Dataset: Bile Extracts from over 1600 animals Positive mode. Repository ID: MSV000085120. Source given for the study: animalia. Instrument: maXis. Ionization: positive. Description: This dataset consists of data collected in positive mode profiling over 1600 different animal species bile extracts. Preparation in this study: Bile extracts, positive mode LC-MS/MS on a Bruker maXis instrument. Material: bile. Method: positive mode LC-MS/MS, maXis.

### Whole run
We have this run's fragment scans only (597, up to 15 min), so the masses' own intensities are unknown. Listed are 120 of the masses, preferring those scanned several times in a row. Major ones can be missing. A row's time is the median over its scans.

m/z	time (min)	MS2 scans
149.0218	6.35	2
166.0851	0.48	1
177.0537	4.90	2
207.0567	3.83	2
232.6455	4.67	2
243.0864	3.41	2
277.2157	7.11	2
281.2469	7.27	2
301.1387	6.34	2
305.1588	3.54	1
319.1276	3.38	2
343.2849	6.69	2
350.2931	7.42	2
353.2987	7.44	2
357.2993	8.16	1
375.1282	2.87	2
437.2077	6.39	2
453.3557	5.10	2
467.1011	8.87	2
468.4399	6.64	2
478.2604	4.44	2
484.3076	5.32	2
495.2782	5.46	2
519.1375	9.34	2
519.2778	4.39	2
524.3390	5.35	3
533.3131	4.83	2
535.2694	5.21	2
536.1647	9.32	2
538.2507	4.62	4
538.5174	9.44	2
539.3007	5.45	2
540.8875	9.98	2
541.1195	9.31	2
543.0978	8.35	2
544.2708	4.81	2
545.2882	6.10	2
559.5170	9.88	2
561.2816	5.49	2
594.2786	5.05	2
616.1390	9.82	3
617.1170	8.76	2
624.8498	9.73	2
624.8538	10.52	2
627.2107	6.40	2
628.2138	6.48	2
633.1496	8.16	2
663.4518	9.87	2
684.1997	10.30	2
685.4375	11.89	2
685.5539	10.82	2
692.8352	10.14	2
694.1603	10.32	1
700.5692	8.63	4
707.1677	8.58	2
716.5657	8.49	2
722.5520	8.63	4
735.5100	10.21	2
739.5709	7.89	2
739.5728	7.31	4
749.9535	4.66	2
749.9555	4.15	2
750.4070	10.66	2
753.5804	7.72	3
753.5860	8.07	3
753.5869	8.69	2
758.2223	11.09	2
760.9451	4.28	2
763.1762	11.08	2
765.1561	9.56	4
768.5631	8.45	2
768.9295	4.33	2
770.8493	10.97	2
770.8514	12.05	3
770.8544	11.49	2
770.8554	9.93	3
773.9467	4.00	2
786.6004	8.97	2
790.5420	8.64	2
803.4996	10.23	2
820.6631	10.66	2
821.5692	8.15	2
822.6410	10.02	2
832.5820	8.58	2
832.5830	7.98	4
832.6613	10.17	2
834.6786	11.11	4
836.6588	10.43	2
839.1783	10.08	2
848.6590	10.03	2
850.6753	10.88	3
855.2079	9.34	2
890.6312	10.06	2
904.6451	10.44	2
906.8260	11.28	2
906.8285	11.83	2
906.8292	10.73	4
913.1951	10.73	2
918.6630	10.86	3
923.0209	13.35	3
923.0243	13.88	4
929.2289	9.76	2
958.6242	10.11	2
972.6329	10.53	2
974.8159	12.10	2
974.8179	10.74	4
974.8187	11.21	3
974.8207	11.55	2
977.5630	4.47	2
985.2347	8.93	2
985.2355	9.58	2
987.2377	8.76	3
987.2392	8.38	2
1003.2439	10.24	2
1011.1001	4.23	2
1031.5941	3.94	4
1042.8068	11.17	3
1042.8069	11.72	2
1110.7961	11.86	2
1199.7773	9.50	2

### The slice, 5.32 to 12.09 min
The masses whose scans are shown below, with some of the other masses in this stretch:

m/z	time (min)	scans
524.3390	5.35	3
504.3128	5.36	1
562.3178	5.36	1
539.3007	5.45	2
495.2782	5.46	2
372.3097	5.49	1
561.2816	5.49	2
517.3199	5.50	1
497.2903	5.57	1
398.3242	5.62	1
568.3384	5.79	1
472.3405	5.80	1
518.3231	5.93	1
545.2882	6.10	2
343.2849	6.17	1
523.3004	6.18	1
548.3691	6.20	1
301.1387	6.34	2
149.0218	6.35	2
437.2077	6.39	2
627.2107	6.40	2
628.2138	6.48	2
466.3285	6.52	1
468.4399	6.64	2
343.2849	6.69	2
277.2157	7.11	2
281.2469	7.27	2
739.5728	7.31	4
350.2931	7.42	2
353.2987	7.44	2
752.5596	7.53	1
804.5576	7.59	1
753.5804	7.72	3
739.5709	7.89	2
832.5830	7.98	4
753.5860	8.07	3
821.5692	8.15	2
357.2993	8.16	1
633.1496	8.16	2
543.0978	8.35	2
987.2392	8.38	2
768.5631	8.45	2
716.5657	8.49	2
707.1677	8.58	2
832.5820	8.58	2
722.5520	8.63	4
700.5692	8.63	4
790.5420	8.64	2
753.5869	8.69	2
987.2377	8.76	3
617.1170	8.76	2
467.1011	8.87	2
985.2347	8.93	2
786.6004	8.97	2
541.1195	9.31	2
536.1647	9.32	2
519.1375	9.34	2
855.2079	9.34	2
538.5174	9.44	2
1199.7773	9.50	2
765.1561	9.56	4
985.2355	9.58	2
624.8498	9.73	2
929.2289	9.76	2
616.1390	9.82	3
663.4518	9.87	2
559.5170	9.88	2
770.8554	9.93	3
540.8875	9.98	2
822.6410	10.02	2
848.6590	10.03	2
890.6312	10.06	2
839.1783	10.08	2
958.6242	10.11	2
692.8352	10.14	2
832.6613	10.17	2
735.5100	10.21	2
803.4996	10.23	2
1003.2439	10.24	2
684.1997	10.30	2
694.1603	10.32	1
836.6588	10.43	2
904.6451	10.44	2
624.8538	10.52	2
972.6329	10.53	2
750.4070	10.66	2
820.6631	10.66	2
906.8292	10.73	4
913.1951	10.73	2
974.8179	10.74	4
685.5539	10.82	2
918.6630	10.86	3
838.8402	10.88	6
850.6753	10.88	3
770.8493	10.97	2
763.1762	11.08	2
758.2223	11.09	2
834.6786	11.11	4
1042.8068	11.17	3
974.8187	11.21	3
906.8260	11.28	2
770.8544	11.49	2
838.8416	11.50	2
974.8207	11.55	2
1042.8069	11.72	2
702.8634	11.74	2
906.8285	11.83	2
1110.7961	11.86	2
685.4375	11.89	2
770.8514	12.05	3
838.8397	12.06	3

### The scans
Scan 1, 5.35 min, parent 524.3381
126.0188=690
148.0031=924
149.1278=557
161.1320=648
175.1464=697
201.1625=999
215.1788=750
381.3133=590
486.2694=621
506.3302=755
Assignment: Likely formula C29H51NO6S ([M+H-H2O]+, ion C29H50NO5S+). This scan alone may not settle the call.
Structure candidates for C29H51NO6S [M+H-H2O]+, most likely first: 3alpha,7alpha-dihydroxy-5beta-cholestan-26-oyl taurine, CC(CCCC(C)C1CCC2C3C(O)CC4CC(O)CCC4(C)C3CCC12C)C(=O)NCCS(=O)(=O)O, p=0.20 | something else, p=0.80
Assigned peaks: 506.3302 C29H48NO4S+ loss of H2O | 215.1788 C16H23+ | 201.1625 C15H21+ | 175.1464 C13H19+ | 161.1320 C12H17+ | 126.0188 C5H4NO3+

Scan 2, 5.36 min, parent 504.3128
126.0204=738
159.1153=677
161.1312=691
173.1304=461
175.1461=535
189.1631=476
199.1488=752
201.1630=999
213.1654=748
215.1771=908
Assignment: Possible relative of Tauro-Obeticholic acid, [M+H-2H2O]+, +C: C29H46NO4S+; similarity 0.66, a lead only.

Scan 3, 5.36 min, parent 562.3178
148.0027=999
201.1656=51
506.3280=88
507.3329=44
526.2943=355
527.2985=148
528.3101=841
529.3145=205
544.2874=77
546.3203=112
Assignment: Tentative composition C29H49NNaO6S+. This scan alone may not settle the call.
Assigned peaks: 201.1656 C12H25S+

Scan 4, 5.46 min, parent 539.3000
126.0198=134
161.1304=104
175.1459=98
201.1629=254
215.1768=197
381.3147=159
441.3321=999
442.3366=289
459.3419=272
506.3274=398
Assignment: Likely formula C27H48O7S ([M+Na]+, ion C27H48NaO7S+). Likely class: Steroids and steroid derivatives.
Assigned peaks: 459.3419 C27H48NaO4+ loss of SO3 | 441.3321 C27H46NaO3+ loss of H2O4S | 201.1629 C15H21+

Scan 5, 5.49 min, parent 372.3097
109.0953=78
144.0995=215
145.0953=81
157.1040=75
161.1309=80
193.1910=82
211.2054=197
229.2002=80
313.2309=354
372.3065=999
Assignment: Tentative composition C21H42NO4+.

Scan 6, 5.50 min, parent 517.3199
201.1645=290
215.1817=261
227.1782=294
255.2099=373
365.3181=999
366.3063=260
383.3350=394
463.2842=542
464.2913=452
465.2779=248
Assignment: Appears at about the same time as scan 4, and the two masses fit one molecule, C27H48O7S, as [M+Na]+ there and [M+H]+ here. That would make the ion C27H49O7S+.
Assigned peaks: 463.2842 C27H43O4S+ loss of 3 H2O | 383.3350 C24H47OS+ loss of C3H2O6 | 365.3181 C24H45S+ loss of C3H4O7 | 227.1782 C17H23+ | 215.1817 C13H27S+

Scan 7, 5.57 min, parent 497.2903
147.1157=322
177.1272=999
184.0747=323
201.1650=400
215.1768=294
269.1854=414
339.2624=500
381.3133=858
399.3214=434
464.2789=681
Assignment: Unassigned.

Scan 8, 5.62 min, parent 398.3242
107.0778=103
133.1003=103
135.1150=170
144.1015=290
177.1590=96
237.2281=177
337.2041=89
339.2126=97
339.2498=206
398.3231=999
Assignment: Ion formula C23H44NO4+; adduct and structure open. This scan alone may not settle the call.

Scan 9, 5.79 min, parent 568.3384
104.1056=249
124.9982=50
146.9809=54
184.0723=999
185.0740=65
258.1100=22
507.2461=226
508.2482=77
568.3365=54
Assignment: Likely the lipid LPC 22:6 (C30H50NO7P, [M+H]+).
Assigned peaks: 568.3365 C30H51NO7P+ (precursor) | 184.0723 C5H15NO4P+ | 124.9982 C2H6O4P+ | 104.1056 C5H14NO+

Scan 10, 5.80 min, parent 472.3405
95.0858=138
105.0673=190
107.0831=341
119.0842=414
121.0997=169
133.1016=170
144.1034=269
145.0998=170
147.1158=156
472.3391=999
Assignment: Tentative composition C29H46NO4+. This ion alone may not settle the call.

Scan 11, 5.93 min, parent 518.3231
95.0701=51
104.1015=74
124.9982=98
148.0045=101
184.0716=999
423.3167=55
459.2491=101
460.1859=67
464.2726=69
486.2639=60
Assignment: Tentatively the lipid LPC 18:3 (C26H48NO7P, [M+H]+).
Assigned peaks: 464.2726 C22H43NO7P+ loss of C4H6 | 459.2491 C23H40O7P+ loss of C3H9N | 184.0716 C5H15NO4P+ | 124.9982 C2H6O4P+

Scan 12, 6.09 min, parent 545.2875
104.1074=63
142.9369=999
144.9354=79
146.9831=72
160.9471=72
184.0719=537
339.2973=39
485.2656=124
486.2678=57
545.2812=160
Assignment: Precursor loses C2H4O2 to 485.2656. Low-mass fragments fit 104.1074 C5H14NO+.

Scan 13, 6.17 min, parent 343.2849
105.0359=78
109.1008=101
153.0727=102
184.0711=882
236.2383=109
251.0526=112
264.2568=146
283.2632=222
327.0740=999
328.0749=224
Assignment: Precursor loses C2H4O2 to 283.2632. Low-mass fragments fit 109.1008 C8H13+.

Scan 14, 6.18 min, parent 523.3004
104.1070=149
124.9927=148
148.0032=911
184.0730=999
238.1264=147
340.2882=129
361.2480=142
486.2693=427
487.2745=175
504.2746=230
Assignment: Precursor loses C6H10O5 to 361.2480. Low-mass fragments fit 104.1070 C5H14NO+.

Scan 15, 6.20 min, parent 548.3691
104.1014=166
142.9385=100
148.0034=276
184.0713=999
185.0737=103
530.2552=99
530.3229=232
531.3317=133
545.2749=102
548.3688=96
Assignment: Tentatively the lipid LPC 20:2 or its isomer PC O-20:2 (C28H54NO7P, [M+H]+).
Assigned peaks: 548.3688 C28H55NO7P+ (precursor) | 184.0713 C5H15NO4P+

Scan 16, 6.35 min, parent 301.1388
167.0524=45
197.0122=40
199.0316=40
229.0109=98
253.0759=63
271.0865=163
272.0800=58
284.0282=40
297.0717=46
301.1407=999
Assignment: Tentative composition C16H22NaO4+. This scan alone may not settle the call.

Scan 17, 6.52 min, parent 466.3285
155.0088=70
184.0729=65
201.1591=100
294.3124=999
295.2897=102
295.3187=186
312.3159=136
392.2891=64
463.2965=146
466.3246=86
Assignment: Likely the lipid LPE O-18:1 (C23H48NO6P, [M+H]+).
Assigned peaks: 466.3246 C23H49NO6P+ (precursor) | 392.2891 C20H43NO4P+ loss of C3H6O2 | 294.3124 C20H40N+ loss of C3H9O6P | 155.0088 C3H8O5P+

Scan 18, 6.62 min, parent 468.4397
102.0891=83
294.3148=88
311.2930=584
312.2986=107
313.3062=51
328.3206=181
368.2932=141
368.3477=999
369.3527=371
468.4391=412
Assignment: [M+H]+ of C29H57NO3; a weak lead is CCCCCCCCCCCCCCCCCC(=O)OCCN1C(C)(C)CC(O)CC1(C)C or something close to it. Likely class: Fatty Acyls.
Assigned peaks: 468.4391 C29H58NO3+ (precursor) | 368.3477 C23H46NO2+ loss of C6H12O | 328.3206 C20H42NO2+ loss of C9H16O | 313.3062 C20H41O2+ loss of C9H17NO | 311.2930 C20H39O2+ loss of C9H19NO | 294.3148 C20H40N+ loss of C9H18O3 | 102.0891 C5H12NO+

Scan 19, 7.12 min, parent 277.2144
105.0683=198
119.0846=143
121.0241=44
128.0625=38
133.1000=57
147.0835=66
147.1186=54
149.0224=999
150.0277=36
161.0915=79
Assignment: Ion formula C18H29O2+; adduct and structure open. This scan alone may not settle the call. Much of the strong signal is not assigned to this ion.

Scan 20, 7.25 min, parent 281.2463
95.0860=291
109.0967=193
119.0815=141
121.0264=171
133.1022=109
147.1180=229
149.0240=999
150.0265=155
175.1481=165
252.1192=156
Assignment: Tentative composition C18H33O2+. Much of the strong signal is not assigned to this ion.

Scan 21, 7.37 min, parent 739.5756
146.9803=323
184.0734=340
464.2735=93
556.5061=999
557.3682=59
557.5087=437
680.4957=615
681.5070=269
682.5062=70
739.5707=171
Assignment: Likely formula C40H81N2O6P ([M+Na]+, ion C40H81N2NaO6P+).
Assigned peaks: 739.5707 C40H81N2NaO6P+ (precursor) | 682.5062 C37H74NNaO6P+ loss of C3H7N | 680.4957 C37H72NNaO6P+ loss of C3H9N | 557.3682 C27H55N2NaO6P+ loss of C13H26

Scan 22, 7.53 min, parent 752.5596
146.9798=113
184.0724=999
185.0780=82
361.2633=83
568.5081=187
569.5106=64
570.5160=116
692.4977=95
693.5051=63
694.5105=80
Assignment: Tentative composition C43H79NO7P+.
Assigned peaks: 694.5105 C40H73NO6P+ loss of C3H6O | 692.4977 C40H71NO6P+ loss of C3H8O | 568.5081 C38H66NO2+ loss of C5H13O5P | 184.0724 C5H15NO4P+

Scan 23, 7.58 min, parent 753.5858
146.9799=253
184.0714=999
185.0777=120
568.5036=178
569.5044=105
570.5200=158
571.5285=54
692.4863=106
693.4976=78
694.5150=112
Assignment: Tentative composition C41H83N2NaO6P+.
Assigned peaks: 694.5150 C38H74NNaO6P+ loss of C3H9N

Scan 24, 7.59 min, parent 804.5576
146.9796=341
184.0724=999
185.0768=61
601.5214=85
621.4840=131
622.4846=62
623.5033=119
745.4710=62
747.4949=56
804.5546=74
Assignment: Likely the lipid PC 38:7 (C46H78NO8P, [M+H]+). This scan alone may not settle the call.
Assigned peaks: 804.5546 C46H79NO8P+ (precursor) | 747.4949 C43H72O8P+ loss of C3H7N | 745.4710 C43H70O8P+ loss of C3H9N | 601.5214 C39H69O4+ | 184.0724 C5H15NO4P+

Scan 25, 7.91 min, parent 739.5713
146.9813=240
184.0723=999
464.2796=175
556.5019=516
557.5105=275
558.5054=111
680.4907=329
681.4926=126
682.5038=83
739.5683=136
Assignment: Tentative composition C40H81N2NaO6P+.
Assigned peaks: 739.5683 C40H81N2NaO6P+ (precursor) | 682.5038 C37H74NNaO6P+ loss of C3H7N | 680.4907 C37H72NNaO6P+ loss of C3H9N | 146.9813 C2H5NaO4P+

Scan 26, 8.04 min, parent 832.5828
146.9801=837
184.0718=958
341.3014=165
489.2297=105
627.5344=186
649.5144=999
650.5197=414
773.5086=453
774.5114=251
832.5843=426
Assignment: Tentative composition C46H84NNaO8P+. Likely class: Glycerophospholipids.
Assigned peaks: 832.5843 C46H84NNaO8P+ (precursor) | 773.5086 C43H75NaO8P+ loss of C3H9N | 341.3014 C21H41O3+ | 146.9801 C2H5NaO4P+

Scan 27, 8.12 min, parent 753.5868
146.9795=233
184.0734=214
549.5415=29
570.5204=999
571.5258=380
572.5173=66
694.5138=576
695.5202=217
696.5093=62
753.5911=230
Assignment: Likely the lipid SM 36:1;O2 (C41H83N2O6P, [M+Na]+).
Assigned peaks: 753.5911 C41H83N2NaO6P+ (precursor) | 694.5138 C38H74NNaO6P+ loss of C3H9N

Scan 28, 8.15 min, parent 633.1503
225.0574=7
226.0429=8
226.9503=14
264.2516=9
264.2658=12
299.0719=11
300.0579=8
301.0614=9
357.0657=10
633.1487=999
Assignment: Reads as siloxane background ion. This scan alone may not settle the call.

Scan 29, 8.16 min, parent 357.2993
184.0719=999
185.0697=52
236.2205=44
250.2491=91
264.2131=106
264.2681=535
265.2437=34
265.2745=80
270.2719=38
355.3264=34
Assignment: Candidate ion formulas, none certain: C22H37N4+ 0.12.

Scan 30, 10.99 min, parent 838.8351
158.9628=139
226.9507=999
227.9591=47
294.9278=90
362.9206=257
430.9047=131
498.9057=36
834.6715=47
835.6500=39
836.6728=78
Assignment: Reads as salt cluster ion.

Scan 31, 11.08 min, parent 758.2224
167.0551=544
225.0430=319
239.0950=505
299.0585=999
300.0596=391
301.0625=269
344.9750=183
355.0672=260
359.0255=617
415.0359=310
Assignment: Reads as siloxane background ion.

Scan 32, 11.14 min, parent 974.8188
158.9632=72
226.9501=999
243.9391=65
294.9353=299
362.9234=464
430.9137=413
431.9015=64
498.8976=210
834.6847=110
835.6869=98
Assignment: Tentative composition C63H108NO6+. This scan alone may not settle the call. Much of the strong signal is not assigned to this ion.

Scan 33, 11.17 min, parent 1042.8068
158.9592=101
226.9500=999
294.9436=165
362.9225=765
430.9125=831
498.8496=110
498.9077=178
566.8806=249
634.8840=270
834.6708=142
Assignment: Reads as salt cluster ion.

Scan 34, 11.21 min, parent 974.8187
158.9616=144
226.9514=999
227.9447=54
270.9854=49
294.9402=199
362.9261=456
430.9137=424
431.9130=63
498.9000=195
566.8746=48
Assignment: Tentative composition C63H108NO6+. This scan alone may not settle the call. Much of the strong signal is not assigned to this ion.

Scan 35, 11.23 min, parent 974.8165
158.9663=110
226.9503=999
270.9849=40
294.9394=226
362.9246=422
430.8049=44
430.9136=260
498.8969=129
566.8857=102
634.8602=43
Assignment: Tentative composition C63H108NO6+. This scan alone may not settle the call. Much of the strong signal is not assigned to this ion.

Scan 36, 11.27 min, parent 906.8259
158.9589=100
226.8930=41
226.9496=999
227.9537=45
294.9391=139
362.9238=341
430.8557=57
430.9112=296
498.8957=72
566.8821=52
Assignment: Reads as salt cluster ion.

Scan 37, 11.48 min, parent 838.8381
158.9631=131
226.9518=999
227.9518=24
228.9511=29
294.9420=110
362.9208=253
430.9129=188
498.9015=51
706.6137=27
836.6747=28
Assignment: Reads as salt cluster ion.

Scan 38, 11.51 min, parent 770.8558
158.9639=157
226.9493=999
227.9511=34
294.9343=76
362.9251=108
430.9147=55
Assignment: Reads as salt cluster ion.

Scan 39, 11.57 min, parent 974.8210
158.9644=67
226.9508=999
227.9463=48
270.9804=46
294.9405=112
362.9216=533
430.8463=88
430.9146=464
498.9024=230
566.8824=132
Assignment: Reads as salt cluster ion (C14H14O28Na15+).

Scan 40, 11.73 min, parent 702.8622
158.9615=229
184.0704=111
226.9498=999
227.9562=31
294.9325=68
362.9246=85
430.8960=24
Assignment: Reads as salt cluster ion. This scan alone may not settle the call.

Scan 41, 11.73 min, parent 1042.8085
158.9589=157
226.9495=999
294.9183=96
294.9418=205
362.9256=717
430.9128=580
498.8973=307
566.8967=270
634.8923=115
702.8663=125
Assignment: Reads as salt cluster ion (C15H11O26F6Na14+).

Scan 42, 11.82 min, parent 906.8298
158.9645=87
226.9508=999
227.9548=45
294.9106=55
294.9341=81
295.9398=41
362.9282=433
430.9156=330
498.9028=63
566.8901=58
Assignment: Reads as salt cluster ion.

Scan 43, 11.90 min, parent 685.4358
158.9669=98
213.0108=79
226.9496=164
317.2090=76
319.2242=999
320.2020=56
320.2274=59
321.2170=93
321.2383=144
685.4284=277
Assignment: Candidate ion formulas, none certain: C37H67O7P2+ 0.08.

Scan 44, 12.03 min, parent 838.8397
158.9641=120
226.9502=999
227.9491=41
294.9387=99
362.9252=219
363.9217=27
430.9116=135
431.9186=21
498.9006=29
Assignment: Reads as salt cluster ion.

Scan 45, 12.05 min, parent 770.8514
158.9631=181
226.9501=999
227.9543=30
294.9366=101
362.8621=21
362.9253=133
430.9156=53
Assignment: Reads as salt cluster ion.

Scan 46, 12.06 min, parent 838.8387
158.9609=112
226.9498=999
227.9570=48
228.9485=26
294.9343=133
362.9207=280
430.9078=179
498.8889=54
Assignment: Reads as salt cluster ion.

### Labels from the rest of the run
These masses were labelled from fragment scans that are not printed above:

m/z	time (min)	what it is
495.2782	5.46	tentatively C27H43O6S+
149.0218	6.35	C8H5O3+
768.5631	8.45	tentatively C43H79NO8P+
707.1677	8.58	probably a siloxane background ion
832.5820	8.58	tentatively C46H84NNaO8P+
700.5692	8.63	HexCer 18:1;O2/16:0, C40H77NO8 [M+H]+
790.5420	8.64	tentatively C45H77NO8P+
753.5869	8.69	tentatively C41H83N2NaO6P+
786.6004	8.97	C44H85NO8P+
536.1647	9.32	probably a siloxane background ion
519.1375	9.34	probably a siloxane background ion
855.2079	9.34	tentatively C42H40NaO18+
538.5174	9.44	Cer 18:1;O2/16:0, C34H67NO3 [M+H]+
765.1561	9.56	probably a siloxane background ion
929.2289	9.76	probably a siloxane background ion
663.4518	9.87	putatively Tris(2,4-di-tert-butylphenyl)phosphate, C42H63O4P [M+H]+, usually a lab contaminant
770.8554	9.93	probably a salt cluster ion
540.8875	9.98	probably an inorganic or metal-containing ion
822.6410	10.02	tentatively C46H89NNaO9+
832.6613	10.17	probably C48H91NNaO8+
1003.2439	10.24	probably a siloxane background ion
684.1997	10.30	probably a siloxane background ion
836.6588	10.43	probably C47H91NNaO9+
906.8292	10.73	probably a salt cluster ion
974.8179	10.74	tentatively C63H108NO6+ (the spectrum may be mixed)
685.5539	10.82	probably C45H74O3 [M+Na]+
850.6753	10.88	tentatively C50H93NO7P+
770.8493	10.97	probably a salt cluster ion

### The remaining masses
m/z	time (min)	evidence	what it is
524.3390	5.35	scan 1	probably C29H51NO6S [M+H-H2O]+
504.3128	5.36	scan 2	unlabelled
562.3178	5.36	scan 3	tentatively C29H49NNaO6S+
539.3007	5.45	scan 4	probably C27H48O7S [M+Na]+
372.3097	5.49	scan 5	tentatively C21H42NO4+
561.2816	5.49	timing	probably [M+2Na-H]+ of the molecule that gives 539.3007 (C27H48O7S)
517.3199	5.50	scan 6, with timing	probably [M+H]+ of the molecule that gives 539.3007 (C27H48O7S)
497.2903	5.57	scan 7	unlabelled
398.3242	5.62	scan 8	probably C23H44NO4+
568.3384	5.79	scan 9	likely LPC 22:6, C30H50NO7P [M+H]+
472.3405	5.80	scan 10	tentatively C29H46NO4+
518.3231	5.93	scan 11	tentatively LPC 18:3, C26H48NO7P [M+H]+
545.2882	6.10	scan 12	unlabelled
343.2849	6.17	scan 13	unlabelled
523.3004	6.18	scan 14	unlabelled
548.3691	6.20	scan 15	tentatively LPC 20:2 or its isomer PC O-20:2, C28H54NO7P [M+H]+
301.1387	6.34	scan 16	tentatively C16H22NaO4+
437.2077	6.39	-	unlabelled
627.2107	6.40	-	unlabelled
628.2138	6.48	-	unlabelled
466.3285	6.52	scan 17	likely LPE O-18:1, C23H48NO6P [M+H]+
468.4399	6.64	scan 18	tentatively CCCCCCCCCCCCCCCCCC(=O)OCCN1C(C)(C)CC(O)CC1(C)C or an isomer, C29H57NO3 [M+H]+, usually a lab contaminant
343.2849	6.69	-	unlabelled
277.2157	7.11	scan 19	probably C18H29O2+ (the spectrum may be mixed)
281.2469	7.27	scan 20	tentatively C18H33O2+ (the spectrum may be mixed)
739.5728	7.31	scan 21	probably C40H81N2O6P [M+Na]+
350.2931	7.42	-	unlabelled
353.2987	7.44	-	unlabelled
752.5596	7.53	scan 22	tentatively C43H79NO7P+
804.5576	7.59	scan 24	likely PC 38:7, C46H78NO8P [M+H]+
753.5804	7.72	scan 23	tentatively C41H83N2NaO6P+
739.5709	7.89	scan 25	tentatively C40H81N2NaO6P+
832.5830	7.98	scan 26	tentatively C46H84NNaO8P+
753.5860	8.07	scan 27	likely SM 36:1;O2, C41H83N2O6P [M+Na]+
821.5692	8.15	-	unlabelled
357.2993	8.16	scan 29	unlabelled
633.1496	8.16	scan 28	probably a siloxane background ion
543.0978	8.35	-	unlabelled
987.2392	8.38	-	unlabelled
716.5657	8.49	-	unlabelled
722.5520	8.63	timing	probably [M+Na]+ of the molecule that gives 700.5692 (HexCer 18:1;O2/16:0)
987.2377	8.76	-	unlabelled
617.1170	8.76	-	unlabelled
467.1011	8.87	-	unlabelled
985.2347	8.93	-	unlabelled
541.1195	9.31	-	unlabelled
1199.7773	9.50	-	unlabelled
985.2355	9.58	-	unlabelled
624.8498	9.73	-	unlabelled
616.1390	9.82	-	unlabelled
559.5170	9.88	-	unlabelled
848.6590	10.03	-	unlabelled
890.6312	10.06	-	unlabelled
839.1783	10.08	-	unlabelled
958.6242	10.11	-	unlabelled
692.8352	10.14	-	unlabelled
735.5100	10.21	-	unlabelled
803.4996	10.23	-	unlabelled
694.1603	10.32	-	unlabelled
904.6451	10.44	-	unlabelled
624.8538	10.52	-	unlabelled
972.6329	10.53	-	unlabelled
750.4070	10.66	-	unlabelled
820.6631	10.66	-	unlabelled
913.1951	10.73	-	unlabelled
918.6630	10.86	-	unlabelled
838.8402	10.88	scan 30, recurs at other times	probably a salt cluster ion (perhaps background, or a peak's tail)
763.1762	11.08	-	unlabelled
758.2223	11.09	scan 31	probably a siloxane background ion
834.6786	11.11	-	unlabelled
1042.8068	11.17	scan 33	probably a salt cluster ion
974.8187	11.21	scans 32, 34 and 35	tentatively C63H108NO6+ (the spectrum may be mixed)
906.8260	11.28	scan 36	probably a salt cluster ion
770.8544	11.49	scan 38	probably a salt cluster ion
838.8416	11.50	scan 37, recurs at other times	probably a salt cluster ion (perhaps background, or a peak's tail)
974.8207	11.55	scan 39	probably a salt cluster ion
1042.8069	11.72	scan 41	probably a salt cluster ion
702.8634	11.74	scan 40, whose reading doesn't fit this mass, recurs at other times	unlabelled (perhaps background, or a peak's tail)
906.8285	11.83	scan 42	probably a salt cluster ion
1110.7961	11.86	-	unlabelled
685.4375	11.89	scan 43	unlabelled
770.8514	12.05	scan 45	probably a salt cluster ion
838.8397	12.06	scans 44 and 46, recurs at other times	probably a salt cluster ion (perhaps background, or a peak's tail)

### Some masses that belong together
- At 5.45 min, 3 masses probably come from one molecule, C27H48O7S: 539.3007 [M+Na]+, 517.3199 [M+H]+ and 561.2816 [M+2Na-H]+.
- At 8.63 min, 2 masses probably come from one molecule, HexCer 18:1;O2/16:0 (C40H77NO8): 700.5692 [M+H]+ and 722.5520 [M+Na]+.